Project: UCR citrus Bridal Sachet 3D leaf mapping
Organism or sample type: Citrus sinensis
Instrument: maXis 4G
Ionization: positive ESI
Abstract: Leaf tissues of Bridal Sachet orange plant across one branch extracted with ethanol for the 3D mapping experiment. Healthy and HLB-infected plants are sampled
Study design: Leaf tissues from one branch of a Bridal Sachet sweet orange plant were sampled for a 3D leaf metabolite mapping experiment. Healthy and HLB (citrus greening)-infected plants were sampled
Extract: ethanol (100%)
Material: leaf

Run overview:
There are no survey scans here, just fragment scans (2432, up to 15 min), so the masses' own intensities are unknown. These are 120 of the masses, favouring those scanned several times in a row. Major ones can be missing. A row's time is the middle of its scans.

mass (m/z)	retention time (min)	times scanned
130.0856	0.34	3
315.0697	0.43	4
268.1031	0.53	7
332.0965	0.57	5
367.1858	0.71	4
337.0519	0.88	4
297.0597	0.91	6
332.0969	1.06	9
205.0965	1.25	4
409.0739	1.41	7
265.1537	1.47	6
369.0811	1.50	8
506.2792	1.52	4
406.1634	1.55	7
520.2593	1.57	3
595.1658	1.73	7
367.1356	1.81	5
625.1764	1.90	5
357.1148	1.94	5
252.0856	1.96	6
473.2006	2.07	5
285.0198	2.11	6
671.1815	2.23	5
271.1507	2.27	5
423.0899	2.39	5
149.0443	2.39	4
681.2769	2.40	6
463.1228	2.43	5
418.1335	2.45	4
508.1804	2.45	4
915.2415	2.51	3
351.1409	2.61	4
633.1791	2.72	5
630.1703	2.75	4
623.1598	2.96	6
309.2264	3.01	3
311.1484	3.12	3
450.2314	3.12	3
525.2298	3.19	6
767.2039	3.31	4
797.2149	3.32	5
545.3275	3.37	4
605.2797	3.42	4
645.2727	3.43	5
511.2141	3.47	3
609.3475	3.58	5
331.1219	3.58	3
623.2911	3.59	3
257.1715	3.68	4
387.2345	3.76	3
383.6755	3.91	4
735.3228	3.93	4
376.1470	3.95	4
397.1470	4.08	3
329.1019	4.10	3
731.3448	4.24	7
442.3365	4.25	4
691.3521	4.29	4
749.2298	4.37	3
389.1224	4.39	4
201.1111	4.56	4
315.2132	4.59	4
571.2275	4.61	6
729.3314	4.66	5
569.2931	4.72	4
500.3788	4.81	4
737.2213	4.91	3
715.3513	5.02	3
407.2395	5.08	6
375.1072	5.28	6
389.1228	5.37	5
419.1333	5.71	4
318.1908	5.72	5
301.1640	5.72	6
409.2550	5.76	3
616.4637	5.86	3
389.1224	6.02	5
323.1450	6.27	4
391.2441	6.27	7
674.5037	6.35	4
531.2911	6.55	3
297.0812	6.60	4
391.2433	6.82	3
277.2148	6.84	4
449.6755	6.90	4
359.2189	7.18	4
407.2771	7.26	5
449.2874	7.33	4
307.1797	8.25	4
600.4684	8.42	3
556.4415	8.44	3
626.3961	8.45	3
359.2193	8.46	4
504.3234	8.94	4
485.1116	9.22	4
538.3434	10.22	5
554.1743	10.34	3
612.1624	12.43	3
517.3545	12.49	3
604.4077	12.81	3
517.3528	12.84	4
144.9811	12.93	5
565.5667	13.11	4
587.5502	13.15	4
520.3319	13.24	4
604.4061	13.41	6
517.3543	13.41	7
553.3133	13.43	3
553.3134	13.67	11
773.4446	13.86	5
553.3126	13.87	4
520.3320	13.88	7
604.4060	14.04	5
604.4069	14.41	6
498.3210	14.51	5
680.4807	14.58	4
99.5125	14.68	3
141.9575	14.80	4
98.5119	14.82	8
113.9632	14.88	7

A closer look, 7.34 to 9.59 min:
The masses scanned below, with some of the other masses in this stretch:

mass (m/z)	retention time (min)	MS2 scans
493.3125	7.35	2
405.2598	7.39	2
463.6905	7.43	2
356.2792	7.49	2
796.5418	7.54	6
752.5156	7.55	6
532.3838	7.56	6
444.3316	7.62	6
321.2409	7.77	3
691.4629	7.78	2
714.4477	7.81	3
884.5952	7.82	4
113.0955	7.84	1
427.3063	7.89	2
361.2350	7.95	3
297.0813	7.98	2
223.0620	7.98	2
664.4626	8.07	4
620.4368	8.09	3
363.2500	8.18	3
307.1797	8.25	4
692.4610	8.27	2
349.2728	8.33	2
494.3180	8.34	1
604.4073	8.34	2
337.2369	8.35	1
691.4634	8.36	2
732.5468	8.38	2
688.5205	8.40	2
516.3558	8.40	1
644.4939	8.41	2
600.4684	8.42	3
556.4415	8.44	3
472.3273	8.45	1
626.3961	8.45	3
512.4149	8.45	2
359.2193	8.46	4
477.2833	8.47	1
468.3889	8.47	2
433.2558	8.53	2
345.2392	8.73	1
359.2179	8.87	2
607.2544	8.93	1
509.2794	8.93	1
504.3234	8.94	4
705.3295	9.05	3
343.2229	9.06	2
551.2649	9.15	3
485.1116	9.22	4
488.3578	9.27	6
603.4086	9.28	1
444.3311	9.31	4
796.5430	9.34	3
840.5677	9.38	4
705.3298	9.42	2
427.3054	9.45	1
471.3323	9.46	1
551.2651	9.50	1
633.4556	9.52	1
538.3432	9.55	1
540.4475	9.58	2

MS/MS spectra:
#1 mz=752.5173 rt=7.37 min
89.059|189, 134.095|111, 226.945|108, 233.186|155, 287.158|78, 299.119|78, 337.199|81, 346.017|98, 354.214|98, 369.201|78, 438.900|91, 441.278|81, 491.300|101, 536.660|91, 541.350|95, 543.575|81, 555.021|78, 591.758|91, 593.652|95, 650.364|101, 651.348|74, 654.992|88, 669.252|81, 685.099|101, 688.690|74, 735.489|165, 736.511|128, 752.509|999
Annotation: Precursor loses NH3 to 735.489. Best ion formula, uncertain: C38H74NO13+. A better scan would help confirm this.

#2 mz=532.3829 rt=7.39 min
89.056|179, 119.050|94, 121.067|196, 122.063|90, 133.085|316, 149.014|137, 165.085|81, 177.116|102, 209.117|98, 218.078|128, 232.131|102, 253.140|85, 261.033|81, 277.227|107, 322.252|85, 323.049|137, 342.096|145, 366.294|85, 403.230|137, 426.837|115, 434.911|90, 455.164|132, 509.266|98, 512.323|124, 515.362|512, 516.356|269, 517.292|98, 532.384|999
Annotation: Ion formula C28H54NO8+; adduct and structure open. A better scan would help confirm this.

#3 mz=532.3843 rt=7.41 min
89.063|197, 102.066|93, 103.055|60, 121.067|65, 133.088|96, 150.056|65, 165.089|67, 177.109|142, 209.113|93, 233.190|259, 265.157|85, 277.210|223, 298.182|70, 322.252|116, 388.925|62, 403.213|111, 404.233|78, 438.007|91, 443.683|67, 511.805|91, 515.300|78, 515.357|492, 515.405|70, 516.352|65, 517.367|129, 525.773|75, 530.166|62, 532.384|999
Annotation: Precursor loses NH3 to 515.357. Ion formula C28H54NO8+; adduct and structure open. A better scan would help confirm this.

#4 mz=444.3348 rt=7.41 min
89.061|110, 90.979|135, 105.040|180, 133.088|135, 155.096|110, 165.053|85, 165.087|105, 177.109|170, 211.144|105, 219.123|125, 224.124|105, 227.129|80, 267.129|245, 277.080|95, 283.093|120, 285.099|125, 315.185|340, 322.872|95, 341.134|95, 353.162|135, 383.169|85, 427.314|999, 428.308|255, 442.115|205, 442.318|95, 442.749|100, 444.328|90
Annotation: Best ion formula, uncertain: C24H46NO6+. A better scan would help confirm this.

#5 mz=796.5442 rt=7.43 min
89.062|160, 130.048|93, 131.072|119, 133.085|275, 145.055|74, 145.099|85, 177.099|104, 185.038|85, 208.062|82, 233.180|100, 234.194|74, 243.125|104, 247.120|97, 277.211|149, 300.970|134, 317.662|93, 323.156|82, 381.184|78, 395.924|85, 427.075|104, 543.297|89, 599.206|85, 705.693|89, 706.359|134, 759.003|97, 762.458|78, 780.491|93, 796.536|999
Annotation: Ion formula C40H78NO14+; adduct and structure open. A better scan would help confirm this.

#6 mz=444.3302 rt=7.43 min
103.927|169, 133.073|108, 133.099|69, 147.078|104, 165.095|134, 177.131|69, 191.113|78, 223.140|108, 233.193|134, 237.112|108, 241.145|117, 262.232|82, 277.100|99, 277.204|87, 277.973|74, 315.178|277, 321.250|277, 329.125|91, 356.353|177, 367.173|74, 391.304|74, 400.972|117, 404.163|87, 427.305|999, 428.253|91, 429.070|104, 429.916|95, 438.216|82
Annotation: Precursor loses NH3 to 427.305. Ion formula C24H46NO6+; adduct and structure open. Confidence 0.97. Likely class: Benzene and substituted derivatives. A better scan would help confirm this.

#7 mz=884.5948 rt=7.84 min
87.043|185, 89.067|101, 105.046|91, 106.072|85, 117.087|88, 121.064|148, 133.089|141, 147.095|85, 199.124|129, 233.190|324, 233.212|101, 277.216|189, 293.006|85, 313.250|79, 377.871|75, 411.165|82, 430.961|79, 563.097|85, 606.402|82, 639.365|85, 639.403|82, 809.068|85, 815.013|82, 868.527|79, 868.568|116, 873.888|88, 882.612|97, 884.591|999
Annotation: By mass alone: 87.043 C4H7O2+. Formula: undetermined. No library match.

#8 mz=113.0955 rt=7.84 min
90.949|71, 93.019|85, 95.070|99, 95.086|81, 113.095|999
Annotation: Precursor loses H2O to 95.086. Best ion formula, uncertain: C7H13O+. A better scan would help confirm this.

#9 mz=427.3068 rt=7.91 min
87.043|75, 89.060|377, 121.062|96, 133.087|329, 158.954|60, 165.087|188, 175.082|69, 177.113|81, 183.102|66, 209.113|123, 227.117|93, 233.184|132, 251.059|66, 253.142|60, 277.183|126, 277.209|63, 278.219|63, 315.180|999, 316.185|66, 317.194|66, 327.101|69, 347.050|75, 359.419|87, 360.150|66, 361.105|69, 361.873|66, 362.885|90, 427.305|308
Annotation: Tentatively CC(C)(C)CC(C)(C)c1ccc(OCCOCCOCCOCCOCCO)cc1 (C24H42O6, [M+H]+). Confidence 0.61. Likely class: Benzene and substituted derivatives. A better scan would help confirm this.
Ranked candidates for C24H42O6 [M+H]+:
0.61 CC(C)(C)CC(C)(C)c1ccc(OCCOCCOCCOCCOCCO)cc1
0.06 CCCCCC(C)(C)c1ccc(OCCOCCOCCOCCOCCO)cc1
0.33 not listed

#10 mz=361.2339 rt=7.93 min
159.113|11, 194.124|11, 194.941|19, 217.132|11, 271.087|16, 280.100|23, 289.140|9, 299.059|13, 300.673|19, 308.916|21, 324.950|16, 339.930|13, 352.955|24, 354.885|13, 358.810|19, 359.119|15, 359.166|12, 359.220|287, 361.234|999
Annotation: Best ion formula, uncertain: C20H34NaO4+. A better scan would help confirm this.

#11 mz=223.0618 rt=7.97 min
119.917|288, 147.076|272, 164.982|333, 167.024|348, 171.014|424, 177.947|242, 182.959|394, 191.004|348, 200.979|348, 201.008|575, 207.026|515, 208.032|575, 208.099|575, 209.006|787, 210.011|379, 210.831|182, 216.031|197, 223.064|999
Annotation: Likely siloxane background ion. A better scan would help confirm this. Confidence 0.93.

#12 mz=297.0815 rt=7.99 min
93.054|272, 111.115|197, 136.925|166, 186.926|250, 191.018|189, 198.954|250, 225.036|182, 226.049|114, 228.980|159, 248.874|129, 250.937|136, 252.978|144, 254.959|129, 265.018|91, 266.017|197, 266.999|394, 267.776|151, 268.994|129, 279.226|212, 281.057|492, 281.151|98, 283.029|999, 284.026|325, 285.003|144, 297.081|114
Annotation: By mass alone: 93.054 C3H9O3+. Formula: undetermined. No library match.

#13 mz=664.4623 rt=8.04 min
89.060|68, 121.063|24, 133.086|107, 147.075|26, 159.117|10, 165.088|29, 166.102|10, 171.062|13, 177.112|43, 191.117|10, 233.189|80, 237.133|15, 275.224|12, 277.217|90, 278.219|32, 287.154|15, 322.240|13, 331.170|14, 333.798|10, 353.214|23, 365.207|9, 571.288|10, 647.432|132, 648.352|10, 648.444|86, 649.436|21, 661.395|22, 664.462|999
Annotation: Precursor loses NH3 to 647.432. Tentatively Oxtoxynol-10, CC(C)(C)CC(C)(C)c1ccc(OCCOCCOCCOCCOCCOCCOCCOCCOCCOCCO)cc1 (C34H62O11, [M+NH4]+). Confidence 0.55. Likely class: Benzene and substituted derivatives.
Ranked candidates for C34H62O11 [M+NH4]+:
0.55 Oxtoxynol-10, CC(C)(C)CC(C)(C)c1ccc(OCCOCCOCCOCCOCCOCCOCCOCCOCCOCCO)cc1
0.10 CCCCCCCCc1ccc(OCCOCCOCCOCCOCCOCCOCCOCCOCCOCCO)cc1
0.04 CCCCCC(C)(C)c1ccc(OCCOCCOCCOCCOCCOCCOCCOCCOCCOCCO)cc1
0.31 not listed

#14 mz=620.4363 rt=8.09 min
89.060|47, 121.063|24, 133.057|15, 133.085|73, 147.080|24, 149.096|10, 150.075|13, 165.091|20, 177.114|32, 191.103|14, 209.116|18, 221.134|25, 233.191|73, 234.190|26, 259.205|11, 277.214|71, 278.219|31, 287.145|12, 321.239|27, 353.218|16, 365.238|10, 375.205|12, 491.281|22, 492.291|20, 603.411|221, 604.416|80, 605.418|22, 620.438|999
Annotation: Precursor loses NH3 to 603.411. Tentatively Igepal CA, CC(C)(C)CC(C)(C)c1ccc(OCCOCCOCCOCCOCCOCCOCCOCCOCCO)cc1 (C32H58O10, [M+NH4]+). Confidence 0.57. Likely class: Benzene and substituted derivatives.
Ranked candidates for C32H58O10 [M+NH4]+:
0.57 Igepal CA, CC(C)(C)CC(C)(C)c1ccc(OCCOCCOCCOCCOCCOCCOCCOCCOCCO)cc1
0.13 CCCCCCCCc1ccc(OCCOCCOCCOCCOCCOCCOCCOCCOCCO)cc1
0.30 not listed

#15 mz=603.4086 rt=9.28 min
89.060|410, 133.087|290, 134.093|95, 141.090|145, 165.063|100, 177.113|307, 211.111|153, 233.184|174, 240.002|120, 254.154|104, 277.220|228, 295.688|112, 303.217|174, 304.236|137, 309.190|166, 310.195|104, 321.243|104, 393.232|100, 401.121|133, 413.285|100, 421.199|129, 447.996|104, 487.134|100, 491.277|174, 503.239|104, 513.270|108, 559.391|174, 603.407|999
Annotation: Best ion formula, uncertain: C32H59O10+. A better scan would help confirm this.

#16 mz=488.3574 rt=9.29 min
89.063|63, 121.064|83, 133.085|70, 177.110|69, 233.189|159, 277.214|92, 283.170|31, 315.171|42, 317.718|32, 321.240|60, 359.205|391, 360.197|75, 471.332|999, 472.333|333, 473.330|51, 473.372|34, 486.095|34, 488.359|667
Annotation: Precursor loses NH3 to 471.332. Likely formula C26H46O7 ([M+NH4]+, ion C26H50NO7+). Confidence 0.92. Likely class: Benzene and substituted derivatives. A better scan would help confirm this.
Ranked candidates for C26H46O7 [M+NH4]+:
0.47 CC(C)(C)CC(C)(C)c1ccc(OCCOCCOCCOCCOCCOCCO)cc1
0.53 not listed

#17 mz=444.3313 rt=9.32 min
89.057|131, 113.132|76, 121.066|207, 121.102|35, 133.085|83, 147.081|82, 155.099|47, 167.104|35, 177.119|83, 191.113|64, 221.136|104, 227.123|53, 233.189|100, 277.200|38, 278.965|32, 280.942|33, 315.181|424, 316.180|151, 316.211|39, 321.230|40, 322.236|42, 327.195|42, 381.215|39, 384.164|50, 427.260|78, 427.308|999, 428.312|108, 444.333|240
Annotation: [M+NH4]+ of C24H42O6, probably CC(C)(C)CC(C)(C)c1ccc(OCCOCCOCCOCCOCCO)cc1. Confidence 0.71. Likely class: Benzene and substituted derivatives.
Ranked candidates for C24H42O6 [M+NH4]+:
0.71 CC(C)(C)CC(C)(C)c1ccc(OCCOCCOCCOCCOCCO)cc1
0.05 CCCCCC(C)(C)c1ccc(OCCOCCOCCOCCOCCO)cc1
0.24 not listed

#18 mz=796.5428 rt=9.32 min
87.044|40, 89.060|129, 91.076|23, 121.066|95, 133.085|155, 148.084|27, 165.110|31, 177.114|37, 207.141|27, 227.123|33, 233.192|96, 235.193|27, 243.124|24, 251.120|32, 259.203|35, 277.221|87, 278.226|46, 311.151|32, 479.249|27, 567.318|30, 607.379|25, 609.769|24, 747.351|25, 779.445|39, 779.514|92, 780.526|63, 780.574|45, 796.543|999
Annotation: Precursor loses NH3 to 779.514. Best ion formula, uncertain: C40H78NO14+. A better scan would help confirm this. Confidence 0.78.
Ranked candidates for C40H74O14 [M+NH4]+:
0.10 CCCCCCCCc1ccc(OCCOCCOCCOCCOCCOCCOCCOCCOCCOCCOCCOCCOCCO)cc1
0.09 Triton X-100.13, CC(C)(C)CC(C)(C)c1ccc(OCCOCCOCCOCCOCCOCCOCCOCCOCCOCCOCCOCCOCCO)cc1
0.81 not listed

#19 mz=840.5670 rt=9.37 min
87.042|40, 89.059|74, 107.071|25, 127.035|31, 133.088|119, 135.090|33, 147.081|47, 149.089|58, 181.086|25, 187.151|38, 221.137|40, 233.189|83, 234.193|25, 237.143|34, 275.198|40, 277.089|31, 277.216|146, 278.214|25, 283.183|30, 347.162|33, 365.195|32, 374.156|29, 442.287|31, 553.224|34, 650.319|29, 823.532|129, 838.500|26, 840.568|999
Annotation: Best ion formula, uncertain: C42H82NO15+. A better scan would help confirm this. Confidence 0.79.
Ranked candidates for C42H78O15 [M+NH4]+:
0.11 Triton X-100.14, CC(C)(C)CC(C)(C)c1ccc(OCCOCCOCCOCCOCCOCCOCCOCCOCCOCCOCCOCCOCCOCCO)cc1
0.08 CCCCCCCCc1ccc(OCCOCCOCCOCCOCCOCCOCCOCCOCCOCCOCCOCCOCCOCCO)cc1
0.81 not listed

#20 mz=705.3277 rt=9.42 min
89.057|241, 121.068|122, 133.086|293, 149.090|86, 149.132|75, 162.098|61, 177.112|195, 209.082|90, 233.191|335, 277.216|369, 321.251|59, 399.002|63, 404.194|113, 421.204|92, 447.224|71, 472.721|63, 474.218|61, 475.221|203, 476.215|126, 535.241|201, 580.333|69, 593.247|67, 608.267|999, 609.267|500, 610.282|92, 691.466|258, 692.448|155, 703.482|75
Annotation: By mass alone: 149.132 C11H17+, 149.090 C5H13N2O3+. Formula: undetermined. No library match.

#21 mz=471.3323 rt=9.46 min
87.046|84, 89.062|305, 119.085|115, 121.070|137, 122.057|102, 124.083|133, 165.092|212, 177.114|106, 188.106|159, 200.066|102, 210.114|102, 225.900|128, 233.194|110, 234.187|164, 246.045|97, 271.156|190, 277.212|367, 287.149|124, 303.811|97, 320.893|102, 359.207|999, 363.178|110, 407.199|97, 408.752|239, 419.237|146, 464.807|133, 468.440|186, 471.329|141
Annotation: Ion formula C26H47O7+; adduct and structure open. Another ion of the same compound would help confirm this. Much of the strong signal is not assigned to this ion.

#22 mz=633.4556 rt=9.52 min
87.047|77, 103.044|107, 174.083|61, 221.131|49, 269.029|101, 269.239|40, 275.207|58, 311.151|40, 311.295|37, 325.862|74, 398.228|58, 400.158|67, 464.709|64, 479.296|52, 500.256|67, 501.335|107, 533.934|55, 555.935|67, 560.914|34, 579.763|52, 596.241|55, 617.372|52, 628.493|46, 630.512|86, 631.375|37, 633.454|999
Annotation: Best ion formula, uncertain: C32H66NaO10+. Another ion of the same compound would help confirm this.

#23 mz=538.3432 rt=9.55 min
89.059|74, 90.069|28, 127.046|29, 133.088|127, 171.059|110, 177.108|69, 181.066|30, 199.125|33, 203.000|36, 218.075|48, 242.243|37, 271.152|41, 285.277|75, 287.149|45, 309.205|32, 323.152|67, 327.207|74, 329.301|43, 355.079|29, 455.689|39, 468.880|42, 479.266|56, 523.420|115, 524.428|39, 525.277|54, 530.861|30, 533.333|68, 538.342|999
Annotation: Precursor loses C3H9N to 479.266. By mass alone: 89.059 C4H9O2+. Possible markers: 89.059 (polyethylene glycol unit). Formula: undetermined. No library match.

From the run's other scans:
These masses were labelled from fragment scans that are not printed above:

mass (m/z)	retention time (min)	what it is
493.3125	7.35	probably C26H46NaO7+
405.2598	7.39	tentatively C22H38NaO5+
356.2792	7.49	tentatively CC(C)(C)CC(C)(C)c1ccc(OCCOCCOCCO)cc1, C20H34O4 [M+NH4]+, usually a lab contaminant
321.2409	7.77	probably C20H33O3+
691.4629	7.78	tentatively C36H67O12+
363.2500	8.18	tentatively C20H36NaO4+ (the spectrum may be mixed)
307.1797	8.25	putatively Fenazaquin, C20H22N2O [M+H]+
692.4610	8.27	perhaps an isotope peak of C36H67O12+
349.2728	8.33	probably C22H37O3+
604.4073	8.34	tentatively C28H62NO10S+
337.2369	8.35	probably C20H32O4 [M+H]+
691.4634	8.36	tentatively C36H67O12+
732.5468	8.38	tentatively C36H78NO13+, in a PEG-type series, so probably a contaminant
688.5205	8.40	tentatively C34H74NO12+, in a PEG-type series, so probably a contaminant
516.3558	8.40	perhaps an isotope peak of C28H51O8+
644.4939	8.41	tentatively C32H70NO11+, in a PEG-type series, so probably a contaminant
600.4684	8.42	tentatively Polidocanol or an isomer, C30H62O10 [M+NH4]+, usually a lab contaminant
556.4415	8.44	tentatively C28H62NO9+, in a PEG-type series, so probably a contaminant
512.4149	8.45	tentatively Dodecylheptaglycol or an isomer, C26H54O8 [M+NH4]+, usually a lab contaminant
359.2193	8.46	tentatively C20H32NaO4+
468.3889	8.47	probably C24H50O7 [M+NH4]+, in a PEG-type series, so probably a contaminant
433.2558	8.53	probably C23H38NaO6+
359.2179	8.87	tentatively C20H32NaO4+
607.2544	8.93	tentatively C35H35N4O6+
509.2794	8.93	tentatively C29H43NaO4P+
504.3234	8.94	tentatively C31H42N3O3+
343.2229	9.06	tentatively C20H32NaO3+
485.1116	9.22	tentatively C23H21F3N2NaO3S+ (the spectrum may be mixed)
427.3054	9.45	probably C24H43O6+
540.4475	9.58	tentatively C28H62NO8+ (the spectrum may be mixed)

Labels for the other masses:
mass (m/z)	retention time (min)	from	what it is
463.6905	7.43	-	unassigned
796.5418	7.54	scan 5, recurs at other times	probably C40H78NO14+ (perhaps background, or a peak's tail)
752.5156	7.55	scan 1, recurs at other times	tentatively C38H74NO13+ (perhaps background, or a peak's tail)
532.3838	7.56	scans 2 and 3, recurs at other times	probably C28H54NO8+ (perhaps background, or a peak's tail)
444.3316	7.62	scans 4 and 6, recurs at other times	tentatively C24H46NO6+ (perhaps background, or a peak's tail)
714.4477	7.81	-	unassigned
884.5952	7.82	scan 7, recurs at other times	unassigned (perhaps background, or a peak's tail)
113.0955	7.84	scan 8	tentatively C7H13O+
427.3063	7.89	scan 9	tentatively CC(C)(C)CC(C)(C)c1ccc(OCCOCCOCCOCCOCCO)cc1, C24H42O6 [M+H]+, usually a lab contaminant
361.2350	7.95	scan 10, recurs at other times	tentatively C20H34NaO4+ (perhaps background, or a peak's tail)
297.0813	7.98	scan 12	unassigned
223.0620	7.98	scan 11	probably a siloxane background ion
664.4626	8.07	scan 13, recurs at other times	tentatively Oxtoxynol-10, C34H62O11 [M+NH4]+, usually a lab contaminant (perhaps background, or a peak's tail)
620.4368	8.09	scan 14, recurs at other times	tentatively Igepal CA, C32H58O10 [M+NH4]+, usually a lab contaminant (perhaps background, or a peak's tail)
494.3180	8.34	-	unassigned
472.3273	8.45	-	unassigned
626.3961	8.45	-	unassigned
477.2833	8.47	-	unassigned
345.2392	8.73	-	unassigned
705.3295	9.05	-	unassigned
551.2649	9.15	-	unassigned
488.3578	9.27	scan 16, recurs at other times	probably C26H46O7 [M+NH4]+ (perhaps background, or a peak's tail)
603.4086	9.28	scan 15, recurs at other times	tentatively C32H59O10+ (perhaps background, or a peak's tail)
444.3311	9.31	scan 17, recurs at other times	likely CC(C)(C)CC(C)(C)c1ccc(OCCOCCOCCOCCOCCO)cc1, C24H42O6 [M+NH4]+, usually a lab contaminant (perhaps background, or a peak's tail)
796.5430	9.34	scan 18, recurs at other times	tentatively C40H78NO14+ (perhaps background, or a peak's tail)
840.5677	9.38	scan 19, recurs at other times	tentatively C42H82NO15+ (perhaps background, or a peak's tail)
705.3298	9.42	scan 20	unassigned
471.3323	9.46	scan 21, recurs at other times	probably C26H47O7+ (the spectrum may be mixed) (perhaps background, or a peak's tail)
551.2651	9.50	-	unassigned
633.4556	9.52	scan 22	tentatively C32H66NaO10+
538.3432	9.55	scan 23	unassigned